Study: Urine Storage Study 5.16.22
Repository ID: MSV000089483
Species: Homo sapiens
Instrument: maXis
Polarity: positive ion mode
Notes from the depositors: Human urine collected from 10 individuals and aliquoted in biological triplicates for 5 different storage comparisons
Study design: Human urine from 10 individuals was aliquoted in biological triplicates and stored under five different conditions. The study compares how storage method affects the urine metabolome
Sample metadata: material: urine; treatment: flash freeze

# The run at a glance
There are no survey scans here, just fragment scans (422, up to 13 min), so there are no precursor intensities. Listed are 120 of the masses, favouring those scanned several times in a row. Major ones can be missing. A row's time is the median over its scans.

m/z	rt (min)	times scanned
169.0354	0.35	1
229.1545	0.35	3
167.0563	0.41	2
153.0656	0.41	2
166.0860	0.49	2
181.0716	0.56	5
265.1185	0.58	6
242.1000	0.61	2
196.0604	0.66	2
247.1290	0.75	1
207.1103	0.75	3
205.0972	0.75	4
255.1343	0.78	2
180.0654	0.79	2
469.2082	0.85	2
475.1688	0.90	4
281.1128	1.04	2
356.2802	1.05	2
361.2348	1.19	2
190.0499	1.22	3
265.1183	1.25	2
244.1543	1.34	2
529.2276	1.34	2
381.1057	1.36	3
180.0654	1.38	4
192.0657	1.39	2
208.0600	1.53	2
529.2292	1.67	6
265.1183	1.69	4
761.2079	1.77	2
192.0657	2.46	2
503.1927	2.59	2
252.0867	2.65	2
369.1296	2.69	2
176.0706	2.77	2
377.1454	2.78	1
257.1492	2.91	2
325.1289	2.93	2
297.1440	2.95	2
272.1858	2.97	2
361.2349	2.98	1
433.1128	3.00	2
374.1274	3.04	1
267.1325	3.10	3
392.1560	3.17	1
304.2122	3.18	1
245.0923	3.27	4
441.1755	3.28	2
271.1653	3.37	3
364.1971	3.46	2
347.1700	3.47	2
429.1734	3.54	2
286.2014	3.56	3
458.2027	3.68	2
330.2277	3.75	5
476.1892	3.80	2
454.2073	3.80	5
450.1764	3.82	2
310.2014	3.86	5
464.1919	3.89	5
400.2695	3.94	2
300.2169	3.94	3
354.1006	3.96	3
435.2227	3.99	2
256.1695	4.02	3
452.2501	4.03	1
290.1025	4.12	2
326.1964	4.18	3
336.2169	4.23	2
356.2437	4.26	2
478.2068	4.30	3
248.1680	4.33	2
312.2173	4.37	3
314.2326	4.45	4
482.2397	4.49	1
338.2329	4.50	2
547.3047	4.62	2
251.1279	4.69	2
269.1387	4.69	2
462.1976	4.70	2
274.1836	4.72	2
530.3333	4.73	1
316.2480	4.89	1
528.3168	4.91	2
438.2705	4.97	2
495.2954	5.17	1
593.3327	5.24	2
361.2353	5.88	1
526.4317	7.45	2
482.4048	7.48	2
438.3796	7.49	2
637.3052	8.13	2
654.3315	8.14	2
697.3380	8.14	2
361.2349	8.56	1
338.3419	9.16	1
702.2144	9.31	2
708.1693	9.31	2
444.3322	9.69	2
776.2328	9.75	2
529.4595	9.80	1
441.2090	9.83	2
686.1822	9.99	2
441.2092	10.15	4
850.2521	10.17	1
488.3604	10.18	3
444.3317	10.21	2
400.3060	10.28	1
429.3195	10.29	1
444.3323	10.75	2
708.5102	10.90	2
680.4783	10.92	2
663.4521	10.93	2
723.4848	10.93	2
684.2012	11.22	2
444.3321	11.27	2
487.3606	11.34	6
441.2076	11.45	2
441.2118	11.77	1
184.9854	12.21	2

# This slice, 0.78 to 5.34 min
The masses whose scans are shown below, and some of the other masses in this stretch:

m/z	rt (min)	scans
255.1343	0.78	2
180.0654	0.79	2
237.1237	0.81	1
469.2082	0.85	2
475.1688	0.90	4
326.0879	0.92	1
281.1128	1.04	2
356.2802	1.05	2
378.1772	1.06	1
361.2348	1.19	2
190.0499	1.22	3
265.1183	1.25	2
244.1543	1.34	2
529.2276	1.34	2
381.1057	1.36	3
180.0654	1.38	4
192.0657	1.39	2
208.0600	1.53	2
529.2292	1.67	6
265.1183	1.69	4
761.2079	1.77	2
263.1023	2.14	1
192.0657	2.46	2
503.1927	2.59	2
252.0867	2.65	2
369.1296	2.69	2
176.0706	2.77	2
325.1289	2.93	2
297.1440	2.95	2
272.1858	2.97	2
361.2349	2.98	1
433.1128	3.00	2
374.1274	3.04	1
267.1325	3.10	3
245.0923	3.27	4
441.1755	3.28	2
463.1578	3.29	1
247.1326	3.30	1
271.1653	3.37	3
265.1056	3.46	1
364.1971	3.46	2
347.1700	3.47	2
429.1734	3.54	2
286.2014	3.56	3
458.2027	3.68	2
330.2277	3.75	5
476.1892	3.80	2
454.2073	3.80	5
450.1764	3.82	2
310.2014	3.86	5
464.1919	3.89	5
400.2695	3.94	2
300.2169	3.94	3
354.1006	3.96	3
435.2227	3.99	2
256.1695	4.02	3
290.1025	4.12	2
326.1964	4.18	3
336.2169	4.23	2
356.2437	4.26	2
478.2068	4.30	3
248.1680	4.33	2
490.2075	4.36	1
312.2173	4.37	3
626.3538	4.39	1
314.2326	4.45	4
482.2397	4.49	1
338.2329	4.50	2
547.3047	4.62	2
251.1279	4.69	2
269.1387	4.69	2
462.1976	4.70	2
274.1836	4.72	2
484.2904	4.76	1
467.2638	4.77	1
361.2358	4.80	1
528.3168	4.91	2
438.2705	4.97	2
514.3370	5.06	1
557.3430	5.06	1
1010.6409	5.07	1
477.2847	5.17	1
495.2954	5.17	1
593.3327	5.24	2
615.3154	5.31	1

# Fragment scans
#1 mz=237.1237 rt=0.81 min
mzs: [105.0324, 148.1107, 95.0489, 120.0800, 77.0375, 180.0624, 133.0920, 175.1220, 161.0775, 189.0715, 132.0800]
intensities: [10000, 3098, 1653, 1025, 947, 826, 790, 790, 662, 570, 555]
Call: The ion is C12H17N2O3+. This scan alone may not settle the call. Confidence 0.97.
Assigned peaks:
  175.1220: C11H15N2+ loss of CH2O3
  132.0800: C9H10N+
  120.0800: C8H10N+
  105.0324: C7H5O+
  95.0489: C6H7O+
  77.0375: C6H5+

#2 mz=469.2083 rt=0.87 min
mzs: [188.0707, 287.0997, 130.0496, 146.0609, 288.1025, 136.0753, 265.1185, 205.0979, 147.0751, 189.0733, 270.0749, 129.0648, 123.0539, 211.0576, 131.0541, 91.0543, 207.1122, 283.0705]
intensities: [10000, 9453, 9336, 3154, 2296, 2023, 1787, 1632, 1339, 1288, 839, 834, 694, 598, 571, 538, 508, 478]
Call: Best ion formula, uncertain: C24H29N4O6+. This scan alone may not settle the call. Confidence 0.74.
Assigned peaks:
  283.0705: C15H11N2O4+
  270.0749: C15H12NO4+
  265.1185: C13H17N2O4+
  207.1122: C11H15N2O2+
  205.0979: C11H13N2O2+
  188.0707: C11H10NO2+
  136.0753: C8H10NO+
  130.0496: C5H8NO3+
  129.0648: C5H9N2O2+
  91.0543: C7H7+

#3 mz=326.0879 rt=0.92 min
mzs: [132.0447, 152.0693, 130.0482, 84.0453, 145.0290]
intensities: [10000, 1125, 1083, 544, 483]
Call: Ion C14H16NO8+, likely [M+H]+ of C14H15NO8; structure open. This scan alone may not settle the call. Confidence 0.79.
Assigned peaks:
  145.0290: C9H5O2+
  132.0447: C8H6NO+
Chance of each structure for C14H15NO8 [M+H]+:
  O=C1Nc2ccccc2C1OC1OC(C(=O)O)C(O)C(O)C1O (in silico) 16%
  Dihyroxy-1H-indole glucuronide I, O=C(O)C1OC(Oc2cc3[nH]ccc3cc2O)C(O)C(O)C1O 3%
  not listed 81%

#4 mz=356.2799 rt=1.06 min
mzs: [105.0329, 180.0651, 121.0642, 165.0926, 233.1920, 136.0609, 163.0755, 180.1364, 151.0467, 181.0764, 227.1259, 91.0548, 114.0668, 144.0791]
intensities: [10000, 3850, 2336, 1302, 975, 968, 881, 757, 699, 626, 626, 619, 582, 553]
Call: Fragments with one fitting formula: 121.0642 C8H9O+, 105.0329 C7H5O+. Possible markers: 105.0329 (benzoyl). Formula: undetermined. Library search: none.

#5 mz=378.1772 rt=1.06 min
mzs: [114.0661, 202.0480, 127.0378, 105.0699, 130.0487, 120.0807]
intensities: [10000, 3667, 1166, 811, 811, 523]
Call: Formula candidates: C17H24N5O5+, score 0.72. If right, neutral C17H23N5O5, [M+H]+. Assuming C17H24N5O5+: fragments: 120.0807 C8H10N+, 114.0661 C4H8N3O+, 105.0699 C8H9+. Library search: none.

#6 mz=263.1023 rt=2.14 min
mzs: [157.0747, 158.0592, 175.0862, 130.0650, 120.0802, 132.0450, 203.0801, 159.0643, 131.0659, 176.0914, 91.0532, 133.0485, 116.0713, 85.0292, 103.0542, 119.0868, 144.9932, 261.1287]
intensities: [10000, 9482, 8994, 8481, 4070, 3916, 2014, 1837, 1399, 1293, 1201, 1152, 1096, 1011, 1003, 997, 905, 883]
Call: Ion C13H15N2O4+, likely [M+H]+ of C13H14N2O4; structure open. Confidence 0.97.
Assigned peaks:
  175.0862: C10H11N2O+ loss of C3H4O3
  158.0592: C10H8NO+
  132.0450: C8H6NO+
  130.0650: C9H8N+
  120.0802: C8H10N+
  116.0713: C5H10NO2+
  103.0542: C8H7+
  91.0532: C7H7+
  85.0292: C4H5O2+

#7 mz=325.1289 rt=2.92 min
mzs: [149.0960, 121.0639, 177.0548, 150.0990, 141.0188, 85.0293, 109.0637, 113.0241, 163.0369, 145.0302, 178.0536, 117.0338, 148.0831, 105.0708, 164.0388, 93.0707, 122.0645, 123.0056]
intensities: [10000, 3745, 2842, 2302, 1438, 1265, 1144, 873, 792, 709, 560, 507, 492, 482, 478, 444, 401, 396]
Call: Precursor loses C6H8O6 to 149.0960. Fragments with one fitting formula: 149.0960 C10H13O+. Formula: undetermined. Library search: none.

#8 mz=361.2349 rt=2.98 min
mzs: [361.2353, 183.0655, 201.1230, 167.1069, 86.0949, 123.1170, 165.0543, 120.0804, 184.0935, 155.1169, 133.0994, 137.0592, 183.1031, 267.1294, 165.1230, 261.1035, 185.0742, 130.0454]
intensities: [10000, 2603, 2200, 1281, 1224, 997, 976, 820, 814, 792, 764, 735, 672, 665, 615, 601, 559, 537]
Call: Fragments with one fitting formula: 167.1069 C10H15O2+, 165.1230 C6H17N2O3+, 123.1170 C9H15+, 120.0804 C8H10N+. Possible markers: 120.0804 (phenylalanine immonium). Formula: undetermined. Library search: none.

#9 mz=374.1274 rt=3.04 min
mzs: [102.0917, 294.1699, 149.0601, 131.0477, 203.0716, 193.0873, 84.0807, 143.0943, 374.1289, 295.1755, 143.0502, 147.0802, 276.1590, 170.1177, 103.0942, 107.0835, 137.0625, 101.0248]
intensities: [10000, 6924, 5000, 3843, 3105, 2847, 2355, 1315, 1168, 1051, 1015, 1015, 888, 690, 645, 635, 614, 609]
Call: [M+H]+ of C16H23NO7S; best candidate, uncertain: O=C(CCCCc1ccc(O)c(OS(=O)(=O)O)c1)N1CCC(O)CC1. Confidence 0.55.
Assigned peaks:
  374.1289: precursor
  294.1699: C16H24NO4+ loss of SO3
  276.1590: C16H22NO3+ loss of H2O4S
  170.1177: C9H16NO2+
  149.0601: C9H9O2+
  147.0802: C10H11O+
  137.0625: C5H13O2S+
  102.0917: C5H12NO+
  84.0807: C5H10N+
Chance of each structure for C16H23NO7S [M+H]+:
  O=C(CCCCc1ccc(O)c(OS(=O)(=O)O)c1)N1CCC(O)CC1 55%
  not listed 45%

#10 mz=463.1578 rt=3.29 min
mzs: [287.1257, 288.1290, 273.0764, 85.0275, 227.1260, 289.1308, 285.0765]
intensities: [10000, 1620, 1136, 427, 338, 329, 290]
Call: Ion C21H28NaO10+, likely [M+Na]+ of C21H28O10; structure open. Confidence 0.85.
Assigned peaks:
  287.1257: C15H20NaO4+
  273.0764: C15H13O5+
  85.0275: C4H5O2+

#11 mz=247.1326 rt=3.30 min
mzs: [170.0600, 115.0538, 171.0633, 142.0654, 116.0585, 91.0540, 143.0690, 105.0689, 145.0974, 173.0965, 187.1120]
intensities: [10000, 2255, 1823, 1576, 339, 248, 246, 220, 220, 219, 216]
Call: Fragments with one fitting formula: 115.0538 C9H7+. Formula: undetermined. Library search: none.

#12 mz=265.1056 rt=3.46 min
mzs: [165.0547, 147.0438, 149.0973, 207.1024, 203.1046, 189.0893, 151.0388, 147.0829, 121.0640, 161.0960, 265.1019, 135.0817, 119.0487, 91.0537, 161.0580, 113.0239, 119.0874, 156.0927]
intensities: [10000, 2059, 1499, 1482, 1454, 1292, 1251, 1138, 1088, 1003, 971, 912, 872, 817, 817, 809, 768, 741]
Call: Fragments with one fitting formula: 91.0537 C7H7+. Formula: undetermined. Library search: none.

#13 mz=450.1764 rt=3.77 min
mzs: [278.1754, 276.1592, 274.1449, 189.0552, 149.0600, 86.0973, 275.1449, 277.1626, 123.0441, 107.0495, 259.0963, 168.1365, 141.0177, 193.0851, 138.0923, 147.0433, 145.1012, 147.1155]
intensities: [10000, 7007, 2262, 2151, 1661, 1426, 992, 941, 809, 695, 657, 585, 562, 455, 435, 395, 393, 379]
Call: Ion C22H28NO9+, likely [M+H]+ of C22H27NO9; structure open. This scan alone may not settle the call. Confidence 0.87.
Assigned peaks:
  278.1754: C16H24NO3+
  276.1592: C16H22NO3+
  259.0963: C15H15O4+
  193.0851: C11H13O3+
  189.0552: C11H9O3+
  149.0600: C9H9O2+
  141.0177: C6H5O4+
  123.0441: C7H7O2+
  107.0495: C7H7O+
  86.0973: C5H12N+
Chance of each structure for C22H27NO9 [M+H]+:
  O=C(O)C1OC(Oc2cc(C=CC=CC(=O)N3CCCCC3)ccc2O)C(O)C(O)C1O 14%
  O=C(O)C1OC(Oc2ccc(C=CC=CC(=O)N3CCCCC3)cc2O)C(O)C(O)C1O (in silico) 5%
  not listed 81%

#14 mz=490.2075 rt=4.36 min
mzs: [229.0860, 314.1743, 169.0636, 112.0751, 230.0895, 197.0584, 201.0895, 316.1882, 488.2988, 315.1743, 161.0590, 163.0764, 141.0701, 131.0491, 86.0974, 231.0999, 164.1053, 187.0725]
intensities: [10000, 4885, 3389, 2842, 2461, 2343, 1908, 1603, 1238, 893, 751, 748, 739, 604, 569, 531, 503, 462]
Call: Ion C25H32NO9+, likely [M+H]+ of C25H31NO9; structure open. Confidence 0.87.
Assigned peaks:
  315.1743: C23H23O+
  314.1743: C19H24NO3+
  229.0860: C14H13O3+
  169.0636: C12H9O+
  161.0590: C10H9O2+
  141.0701: C11H9+
  131.0491: C9H7O+
  112.0751: C6H10NO+
Chance of each structure for C25H31NO9 [M+H]+:
  COc1cc(C=CC=CC=CC(=O)N2CCCCC2)ccc1OC1OC(C(=O)O)C(O)C(O)C1O (in silico) 15%
  not listed 85%

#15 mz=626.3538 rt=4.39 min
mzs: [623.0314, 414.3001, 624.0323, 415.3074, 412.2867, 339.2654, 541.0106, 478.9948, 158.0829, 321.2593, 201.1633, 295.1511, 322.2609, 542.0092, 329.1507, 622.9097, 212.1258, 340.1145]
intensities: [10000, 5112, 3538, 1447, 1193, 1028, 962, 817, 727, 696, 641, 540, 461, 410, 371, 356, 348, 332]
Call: Ion C32H52NO11+, likely [M+H]+ of C32H51NO11; structure open. Much of the strong signal is not assigned to this ion.

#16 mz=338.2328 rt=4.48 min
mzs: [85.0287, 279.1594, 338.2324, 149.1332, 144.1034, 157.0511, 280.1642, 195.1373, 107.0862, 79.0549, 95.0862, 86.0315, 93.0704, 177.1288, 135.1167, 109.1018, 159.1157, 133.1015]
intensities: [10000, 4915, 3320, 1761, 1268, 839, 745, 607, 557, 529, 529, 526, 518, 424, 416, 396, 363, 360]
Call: Best ion formula, uncertain: C19H32NO4+. Another ion of the same compound would help confirm this. Confidence 0.86.
Assigned peaks:
  338.2324: precursor
  279.1594: C16H23O4+ loss of C3H9N
  195.1373: C12H19O2+
  149.1332: C11H17+
  135.1167: C10H15+
  107.0862: C8H11+
  95.0862: C7H11+
  93.0704: C7H9+
  85.0287: C4H5O2+
  79.0549: C6H7+

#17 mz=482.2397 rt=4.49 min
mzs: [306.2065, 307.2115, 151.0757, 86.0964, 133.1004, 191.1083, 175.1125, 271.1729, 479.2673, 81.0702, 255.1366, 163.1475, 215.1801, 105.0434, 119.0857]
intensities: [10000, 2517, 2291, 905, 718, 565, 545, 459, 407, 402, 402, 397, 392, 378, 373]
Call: Precursor loses C6H8O6 to 306.2065. Fragments with one fitting formula: 151.0757 C9H11O2+, 86.0964 C5H12N+. Formula: undetermined. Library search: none.

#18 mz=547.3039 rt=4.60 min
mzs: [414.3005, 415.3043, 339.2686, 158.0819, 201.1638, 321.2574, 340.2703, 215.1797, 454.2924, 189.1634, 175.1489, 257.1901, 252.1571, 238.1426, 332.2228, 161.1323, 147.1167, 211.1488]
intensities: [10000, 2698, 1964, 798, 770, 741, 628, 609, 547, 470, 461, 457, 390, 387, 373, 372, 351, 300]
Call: The ion is C26H47N2O8S+.

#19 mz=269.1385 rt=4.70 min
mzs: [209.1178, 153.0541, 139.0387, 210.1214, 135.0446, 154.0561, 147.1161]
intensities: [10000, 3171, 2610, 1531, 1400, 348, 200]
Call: [M+H]+ of C14H20O5; best candidate, uncertain: CCCCCc1oc(CCC(=O)O)c(C(=O)O)c1C. Confidence 0.53.
Assigned peaks:
  209.1178: C12H17O3+ loss of C2H4O2
  153.0541: C8H9O3+
  139.0387: C7H7O3+
  135.0446: C8H7O2+
Chance of each structure for C14H20O5 [M+H]+:
  CCCCCc1oc(CCC(=O)O)c(C(=O)O)c1C 53%
  not listed 47%

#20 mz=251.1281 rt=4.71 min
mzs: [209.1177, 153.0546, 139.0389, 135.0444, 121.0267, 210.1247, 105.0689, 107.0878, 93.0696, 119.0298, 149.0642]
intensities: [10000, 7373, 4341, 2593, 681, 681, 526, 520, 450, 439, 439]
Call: Comes out with scan 19, and the two masses fit one molecule, C14H20O5, as [M+H]+ there and [M+H-H2O]+ here. The ion is then C14H19O4+.
Assigned peaks:
  209.1177: C12H17O3+ loss of C2H2O
  153.0546: C8H9O3+ loss of C6H10O
  139.0389: C7H7O3+
  135.0444: C8H7O2+
  105.0689: C8H9+
  93.0696: C7H9+

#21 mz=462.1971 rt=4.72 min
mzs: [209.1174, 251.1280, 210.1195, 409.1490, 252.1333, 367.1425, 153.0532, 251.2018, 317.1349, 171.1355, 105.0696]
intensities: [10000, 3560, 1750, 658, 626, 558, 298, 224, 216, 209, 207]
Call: Best ion formula, uncertain: C20H32NO11+. Another ion of the same compound would help confirm this. Confidence 0.87.
Assigned peaks:
  409.1490: C20H25O9+ loss of 2 H2O + NH3
  251.1280: C14H19O4+
  209.1174: C12H17O3+

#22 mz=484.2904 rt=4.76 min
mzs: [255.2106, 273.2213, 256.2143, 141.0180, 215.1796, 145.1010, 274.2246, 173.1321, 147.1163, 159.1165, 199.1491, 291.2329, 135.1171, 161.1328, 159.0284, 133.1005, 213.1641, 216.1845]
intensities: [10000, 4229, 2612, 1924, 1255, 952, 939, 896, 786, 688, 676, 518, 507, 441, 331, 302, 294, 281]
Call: [M+NH4]+ of C25H38O8; probably Androsterone glucuronide, CC12CCC3C(CCC4CC(OC5OC(C(=O)O)C(O)C(O)C5O)CCC43C)C1CCC2=O or a near isomer. Confidence 0.75. Class: Steroids and steroid derivatives.
Assigned peaks:
  273.2213: C19H29O+
  255.2106: C19H27+
  215.1796: C16H23+
  173.1321: C13H17+
  161.1328: C12H17+
  159.1165: C12H15+
  147.1163: C11H15+
  145.1010: C11H13+
  141.0180: C6H5O4+
  135.1171: C10H15+

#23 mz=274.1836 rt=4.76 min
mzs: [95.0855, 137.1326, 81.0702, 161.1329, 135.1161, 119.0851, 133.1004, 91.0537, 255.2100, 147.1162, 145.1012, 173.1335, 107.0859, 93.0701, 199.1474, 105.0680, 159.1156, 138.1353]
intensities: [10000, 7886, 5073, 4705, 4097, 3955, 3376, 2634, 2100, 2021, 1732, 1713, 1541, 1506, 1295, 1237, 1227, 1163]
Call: Best ion formula, uncertain: C14H28NO2S+. Confidence 0.71.
Assigned peaks:
  161.1329: C12H17+
  147.1162: C11H15+
  145.1012: C11H13+
  137.1326: C10H17+
  135.1161: C10H15+
  133.1004: C10H13+
  119.0851: C9H11+
  107.0859: C8H11+
  95.0855: C7H11+
  93.0701: C7H9+
  91.0537: C7H7+
  81.0702: C6H9+

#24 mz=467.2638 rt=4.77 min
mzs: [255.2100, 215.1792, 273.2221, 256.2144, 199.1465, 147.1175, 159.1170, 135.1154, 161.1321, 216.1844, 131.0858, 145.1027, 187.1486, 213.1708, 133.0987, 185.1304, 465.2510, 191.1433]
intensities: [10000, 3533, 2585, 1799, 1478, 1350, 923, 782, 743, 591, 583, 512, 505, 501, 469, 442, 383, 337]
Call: Appears at about the same time as scan 22, and the two masses fit one molecule, C25H38O8, as [M+NH4]+ there and [M+H]+ here. [M+H]+ of C25H38O8; a weak lead is Androsterone glucuronide, CC12CCC3C(CCC4CC(OC5OC(C(=O)O)C(O)C(O)C5O)CCC43C)C1CCC2=O or something close to it. Confidence 0.58. Class: Steroids and steroid derivatives.
Assigned peaks:
  255.2100: C19H27+
  215.1792: C16H23+
  187.1486: C14H19+
  161.1321: C12H17+
  159.1170: C12H15+
  147.1175: C11H15+
  131.0858: C10H11+

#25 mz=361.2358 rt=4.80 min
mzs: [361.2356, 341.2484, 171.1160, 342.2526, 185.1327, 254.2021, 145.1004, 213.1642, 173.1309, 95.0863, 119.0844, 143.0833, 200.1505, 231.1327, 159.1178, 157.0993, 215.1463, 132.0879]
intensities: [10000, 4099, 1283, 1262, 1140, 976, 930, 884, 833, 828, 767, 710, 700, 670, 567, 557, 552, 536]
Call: Best ion formula, uncertain: C20H34NaO4+. This scan alone may not settle the call.

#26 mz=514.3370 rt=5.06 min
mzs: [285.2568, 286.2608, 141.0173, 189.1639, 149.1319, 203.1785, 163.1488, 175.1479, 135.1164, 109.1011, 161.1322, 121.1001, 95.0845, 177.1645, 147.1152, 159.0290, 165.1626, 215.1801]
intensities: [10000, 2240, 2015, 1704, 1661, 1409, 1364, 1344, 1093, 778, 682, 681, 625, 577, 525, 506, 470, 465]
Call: [M+NH4]+ of C27H44O8; a weak lead is Pregnanediol glucuronide, CC(O)C1CCC2C3CCC4CC(OC5OC(C(=O)O)C(O)C(O)C5O)CCC4(C)C3CCC12C or something close to it. Confidence 0.57. Class: Steroids and steroid derivatives.
Assigned peaks:
  285.2568: C21H33+
  215.1801: C16H23+
  203.1785: C15H23+
  189.1639: C14H21+
  177.1645: C13H21+
  175.1479: C13H19+
  165.1626: C12H21+
  163.1488: C12H19+
  161.1322: C12H17+
  159.0290: C6H7O5+
  149.1319: C11H17+
  141.0173: C6H5O4+
  135.1164: C10H15+
  121.1001: C9H13+
  109.1011: C8H13+
  95.0845: C7H11+

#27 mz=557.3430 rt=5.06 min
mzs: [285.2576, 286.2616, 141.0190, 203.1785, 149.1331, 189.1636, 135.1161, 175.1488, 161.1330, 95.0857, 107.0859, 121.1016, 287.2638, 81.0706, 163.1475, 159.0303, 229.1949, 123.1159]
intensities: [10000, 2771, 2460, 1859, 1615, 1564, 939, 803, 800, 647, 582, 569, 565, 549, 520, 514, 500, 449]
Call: Ion C28H49N2O9+, likely [M+NH4]+ of C28H45NO9; structure open. Confidence 0.76. Class: Steroids and steroid derivatives.
Assigned peaks:
  285.2576: C21H33+
  229.1949: C17H25+
  203.1785: C15H23+
  189.1636: C14H21+
  175.1488: C13H19+
  163.1475: C12H19+
  161.1330: C12H17+
  149.1331: C11H17+
  141.0190: C6H5O4+
  135.1161: C10H15+
  123.1159: C9H15+
  121.1016: C9H13+
  107.0859: C8H11+
  95.0857: C7H11+
  81.0706: C6H9+
Chance of each structure for C28H45NO9 [M+NH4]+:
  CC(OC1OC(C(=O)O)C(O)C(O)C1O)C1CCC2C3CCC4CC(OC(N)=O)CCC4(C)C3CCC12C (in silico) 7%
  CC(OC(N)=O)C1CCC2C3CCC4CC(OC5OC(C(=O)O)C(O)C(O)C5O)CCC4(C)C3CCC12C (in silico) 3%
  not listed 90%

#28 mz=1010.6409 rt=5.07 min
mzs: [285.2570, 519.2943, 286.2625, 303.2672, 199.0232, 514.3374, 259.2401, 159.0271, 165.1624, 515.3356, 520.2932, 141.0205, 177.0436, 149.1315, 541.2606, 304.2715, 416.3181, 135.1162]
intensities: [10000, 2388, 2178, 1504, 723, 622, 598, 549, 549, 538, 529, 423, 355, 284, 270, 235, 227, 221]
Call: Elutes with scan 26, and together they fit one molecule, C27H44O8, as [M+NH4]+ there and [2M+NH4]+ here. [2M+NH4]+ of C27H44O8; a weak lead is Pregnanediol glucuronide, CC(O)C1CCC2C3CCC4CC(OC5OC(C(=O)O)C(O)C(O)C5O)CCC4(C)C3CCC12C or something close to it. Confidence 0.52. Class: Steroids and steroid derivatives. Another ion of the same compound would help confirm this.
Assigned peaks:
  519.2943: C29H43O8+
  515.3356: C31H47O6+
  514.3374: C27H48NO8+
  303.2672: C21H35O+
  285.2570: C21H33+
  199.0232: C8H7O6+

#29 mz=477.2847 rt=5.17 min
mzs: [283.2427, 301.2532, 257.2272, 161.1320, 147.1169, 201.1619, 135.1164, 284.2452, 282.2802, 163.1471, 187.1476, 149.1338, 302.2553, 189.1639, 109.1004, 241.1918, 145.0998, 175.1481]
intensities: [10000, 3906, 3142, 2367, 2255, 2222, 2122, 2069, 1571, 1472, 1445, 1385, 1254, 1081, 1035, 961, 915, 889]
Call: Best ion formula, uncertain: C27H41O7+.

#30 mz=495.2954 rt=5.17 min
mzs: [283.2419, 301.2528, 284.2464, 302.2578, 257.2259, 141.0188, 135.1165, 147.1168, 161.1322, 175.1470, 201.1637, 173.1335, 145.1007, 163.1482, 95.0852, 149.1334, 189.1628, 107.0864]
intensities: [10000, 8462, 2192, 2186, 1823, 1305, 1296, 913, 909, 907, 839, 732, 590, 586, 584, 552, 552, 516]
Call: Ion C27H43O8+, likely [M+H]+ of C27H42O8; structure open. Confidence 0.76. Class: Steroids and steroid derivatives.
Assigned peaks:
  301.2528: C21H33O+
  283.2419: C21H31+
  257.2259: C19H29+
  201.1637: C15H21+
  189.1628: C14H21+
  175.1470: C13H19+
  163.1482: C12H19+
  161.1322: C12H17+
  147.1168: C11H15+
  145.1007: C11H13+
  141.0188: C6H5O4+
  135.1165: C10H15+
  107.0864: C8H11+
  95.0852: C7H11+
Chance of each structure for C27H42O8 [M+H]+:
  CC(=O)C1CCC2C3CCC4CC(OC5OC(C(=O)O)C(O)C(O)C5O)CCC4(C)C3CCC12C (in silico) 19%
  not listed 81%

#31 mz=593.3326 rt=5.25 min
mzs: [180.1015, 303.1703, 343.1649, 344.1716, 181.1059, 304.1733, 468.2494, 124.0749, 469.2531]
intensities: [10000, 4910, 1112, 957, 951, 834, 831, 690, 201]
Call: [M+H]+ of C33H44N4O6; best candidate, uncertain: Urobilinogen, CCC1=C(C)C(Cc2[nH]c(Cc3[nH]c(CC4NC(=O)C(C)=C4CC)c(C)c3CCC(=O)O)c(CCC(=O)O)c2C)NC1=O. Confidence 0.69. Class: Tetrapyrroles and derivatives.
Assigned peaks:
  468.2494: C26H34N3O5+
  343.1649: C19H23N2O4+
  303.1703: C17H23N2O3+
  180.1015: C10H14NO2+
  124.0749: C7H10NO+
Chance of each structure for C33H44N4O6 [M+H]+:
  Urobilinogen, CCC1=C(C)C(Cc2[nH]c(Cc3[nH]c(CC4NC(=O)C(C)=C4CC)c(C)c3CCC(=O)O)c(CCC(=O)O)c2C)NC1=O 69%
  CCC1=C(C)C(Cc2[nH]c(Cc3[nH]c(CC4NC(=O)C(CC)=C4C)c(C)c3CCC(=O)O)c(CCC(=O)O)c2C)NC1=O 6%
  not listed 25%

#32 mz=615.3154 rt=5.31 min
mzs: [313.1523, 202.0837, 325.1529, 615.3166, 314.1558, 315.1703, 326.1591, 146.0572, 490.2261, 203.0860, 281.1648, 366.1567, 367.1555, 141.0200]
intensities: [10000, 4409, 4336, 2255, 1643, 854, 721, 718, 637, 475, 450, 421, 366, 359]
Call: Comes out with scan 31, and the two masses fit one molecule, C33H44N4O6, as [M+H]+ there and [M+Na]+ here. [M+Na]+ of C33H44N4O6, probably Urobilinogen, CCC1=C(C)C(Cc2[nH]c(Cc3[nH]c(CC4NC(=O)C(C)=C4CC)c(C)c3CCC(=O)O)c(CCC(=O)O)c2C)NC1=O. Confidence 0.72. Class: Tetrapyrroles and derivatives.
Assigned peaks:
  615.3166: precursor
  366.1567: C22H21N3NaO+
  325.1529: C17H22N2NaO3+
  315.1703: C18H23N2O3+
  313.1523: C16H22N2NaO3+
  281.1648: C18H21N2O+
  202.0837: C10H13NNaO2+
  146.0572: C7H9NNaO+
Chance of each structure for C33H44N4O6 [M+Na]+:
  Urobilinogen, CCC1=C(C)C(Cc2[nH]c(Cc3[nH]c(CC4NC(=O)C(C)=C4CC)c(C)c3CCC(=O)O)c(CCC(=O)O)c2C)NC1=O 72%
  CCC1=C(C)C(Cc2[nH]c(Cc3[nH]c(CC4NC(=O)C(CC)=C4C)c(C)c3CCC(=O)O)c(CCC(=O)O)c2C)NC1=O 8%
  not listed 20%

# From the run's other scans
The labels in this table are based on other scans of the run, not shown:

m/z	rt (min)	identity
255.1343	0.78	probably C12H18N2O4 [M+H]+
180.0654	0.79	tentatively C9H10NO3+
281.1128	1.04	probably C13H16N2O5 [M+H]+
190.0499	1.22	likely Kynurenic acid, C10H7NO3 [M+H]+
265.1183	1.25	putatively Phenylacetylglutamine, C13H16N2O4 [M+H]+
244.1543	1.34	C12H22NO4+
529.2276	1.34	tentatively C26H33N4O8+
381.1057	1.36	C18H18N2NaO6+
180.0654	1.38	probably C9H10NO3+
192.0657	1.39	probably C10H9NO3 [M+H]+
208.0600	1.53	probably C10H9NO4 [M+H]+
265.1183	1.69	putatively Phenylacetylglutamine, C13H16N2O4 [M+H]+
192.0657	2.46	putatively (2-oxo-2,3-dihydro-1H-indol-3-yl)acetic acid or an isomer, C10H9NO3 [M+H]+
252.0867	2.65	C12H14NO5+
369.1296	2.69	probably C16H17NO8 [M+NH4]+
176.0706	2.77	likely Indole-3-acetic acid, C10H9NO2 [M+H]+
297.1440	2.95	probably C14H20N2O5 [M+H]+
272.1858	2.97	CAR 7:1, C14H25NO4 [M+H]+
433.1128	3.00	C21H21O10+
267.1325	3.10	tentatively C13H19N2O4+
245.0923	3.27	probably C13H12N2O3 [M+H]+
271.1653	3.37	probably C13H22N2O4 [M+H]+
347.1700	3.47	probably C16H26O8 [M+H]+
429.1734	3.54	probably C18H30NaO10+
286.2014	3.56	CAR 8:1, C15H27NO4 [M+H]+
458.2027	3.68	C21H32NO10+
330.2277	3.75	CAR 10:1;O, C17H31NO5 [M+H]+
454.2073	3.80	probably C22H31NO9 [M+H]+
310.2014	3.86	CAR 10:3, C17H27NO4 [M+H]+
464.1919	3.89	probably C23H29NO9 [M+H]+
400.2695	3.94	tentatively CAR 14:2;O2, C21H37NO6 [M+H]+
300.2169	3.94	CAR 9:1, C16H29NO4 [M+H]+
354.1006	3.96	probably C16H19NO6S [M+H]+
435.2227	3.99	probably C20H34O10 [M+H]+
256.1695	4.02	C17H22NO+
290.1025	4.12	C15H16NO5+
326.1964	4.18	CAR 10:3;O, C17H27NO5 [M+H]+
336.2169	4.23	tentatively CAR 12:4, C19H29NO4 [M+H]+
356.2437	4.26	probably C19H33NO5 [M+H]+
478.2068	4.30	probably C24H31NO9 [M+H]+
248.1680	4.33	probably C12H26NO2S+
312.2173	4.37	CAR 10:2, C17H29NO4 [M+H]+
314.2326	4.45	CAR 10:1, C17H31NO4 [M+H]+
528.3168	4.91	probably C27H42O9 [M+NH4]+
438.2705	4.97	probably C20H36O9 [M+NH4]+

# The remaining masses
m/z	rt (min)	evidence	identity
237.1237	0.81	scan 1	probably C12H17N2O3+
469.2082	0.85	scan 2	tentatively C24H29N4O6+
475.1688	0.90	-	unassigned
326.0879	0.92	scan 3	probably C14H15NO8 [M+H]+
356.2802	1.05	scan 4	unassigned
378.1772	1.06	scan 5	unassigned
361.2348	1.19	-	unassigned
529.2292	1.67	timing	probably [2M+H]+ of the molecule that gives 265.1183 (putatively Phenylacetylglutamine)
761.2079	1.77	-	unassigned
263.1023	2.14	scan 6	probably C13H14N2O4 [M+H]+
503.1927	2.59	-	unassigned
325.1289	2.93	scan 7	unassigned
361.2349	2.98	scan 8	unassigned
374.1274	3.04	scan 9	tentatively O=C(CCCCc1ccc(O)c(OS(=O)(=O)O)c1)N1CCC(O)CC1, C16H23NO7S [M+H]+
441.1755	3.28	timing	probably [M+H]+ of the molecule that gives 463.1578 (C21H28O10)
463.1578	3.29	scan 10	probably C21H28O10 [M+Na]+
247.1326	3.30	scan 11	unassigned
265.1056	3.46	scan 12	unassigned
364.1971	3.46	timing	probably [M+NH4]+ of the molecule that gives 347.1700 (C16H26O8)
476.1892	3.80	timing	probably [M+Na]+ of the molecule that gives 454.2073 (C22H31NO9)
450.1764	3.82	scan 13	probably C22H27NO9 [M+H]+
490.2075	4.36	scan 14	probably C25H31NO9 [M+H]+
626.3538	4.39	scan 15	probably C32H51NO11 [M+H]+ (the spectrum may be mixed)
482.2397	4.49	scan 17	unassigned
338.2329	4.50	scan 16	tentatively C19H32NO4+
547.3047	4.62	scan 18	probably C26H47N2O8S+
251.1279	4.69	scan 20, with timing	probably [M+H-H2O]+ of the molecule that gives 269.1387 (tentatively CCCCCc1oc(CCC(=O)O)c(C(=O)O)c1C)
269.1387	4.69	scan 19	tentatively CCCCCc1oc(CCC(=O)O)c(C(=O)O)c1C, C14H20O5 [M+H]+
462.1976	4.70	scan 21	tentatively C20H32NO11+
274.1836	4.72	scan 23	tentatively C14H28NO2S+
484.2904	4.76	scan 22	likely Androsterone glucuronide or an isomer, C25H38O8 [M+NH4]+
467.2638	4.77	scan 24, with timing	probably [M+H]+ of the molecule that gives 484.2904 (likely Androsterone glucuronide or an isomer)
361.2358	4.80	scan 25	tentatively C20H34NaO4+
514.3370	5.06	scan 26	tentatively Pregnanediol glucuronide or an isomer, C27H44O8 [M+NH4]+
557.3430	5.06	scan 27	probably C28H45NO9 [M+NH4]+
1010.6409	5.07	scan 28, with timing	probably [2M+NH4]+ of the molecule that gives 514.3370 (tentatively Pregnanediol glucuronide or an isomer)
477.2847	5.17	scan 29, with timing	probably [M+H-H2O]+ of the molecule that gives 495.2954 (C27H42O8)
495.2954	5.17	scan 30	probably C27H42O8 [M+H]+
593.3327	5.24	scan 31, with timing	probably [M+H]+ of the molecule that gives 615.3154 (likely Urobilinogen)
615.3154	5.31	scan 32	likely Urobilinogen, C33H44N4O6 [M+Na]+

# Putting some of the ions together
- At 1.69 min, 2 masses probably come from one molecule, putatively Phenylacetylglutamine (C13H16N2O4): 265.1183 [M+H]+ and 529.2292 [2M+H]+.
- At 3.29 min, 2 masses probably come from one molecule, C21H28O10: 463.1578 [M+Na]+ and 441.1755 [M+H]+.
- At 3.47 min, 2 masses probably come from one molecule, C16H26O8: 347.1700 [M+H]+ and 364.1971 [M+NH4]+.
- At 3.80 min, 2 masses probably come from one molecule, C22H31NO9: 454.2073 [M+H]+ and 476.1892 [M+Na]+.
- At 4.69 min, 2 masses probably come from one molecule, tentatively CCCCCc1oc(CCC(=O)O)c(C(=O)O)c1C (C14H20O5): 269.1387 [M+H]+ and 251.1279 [M+H-H2O]+.
- At 4.76 min, 2 masses probably come from one molecule, likely Androsterone glucuronide or an isomer (C25H38O8): 484.2904 [M+NH4]+ and 467.2638 [M+H]+.
- At 5.06 min, 2 masses probably come from one molecule, tentatively Pregnanediol glucuronide or an isomer (C27H44O8): 514.3370 [M+NH4]+ and 1010.6409 [2M+NH4]+.
- At 5.17 min, 2 masses probably come from one molecule, C27H42O8: 495.2954 [M+H]+ and 477.2847 [M+H-H2O]+.
- At 5.31 min, 2 masses probably come from one molecule, likely Urobilinogen (C33H44N4O6): 615.3154 [M+Na]+ and 593.3327 [M+H]+.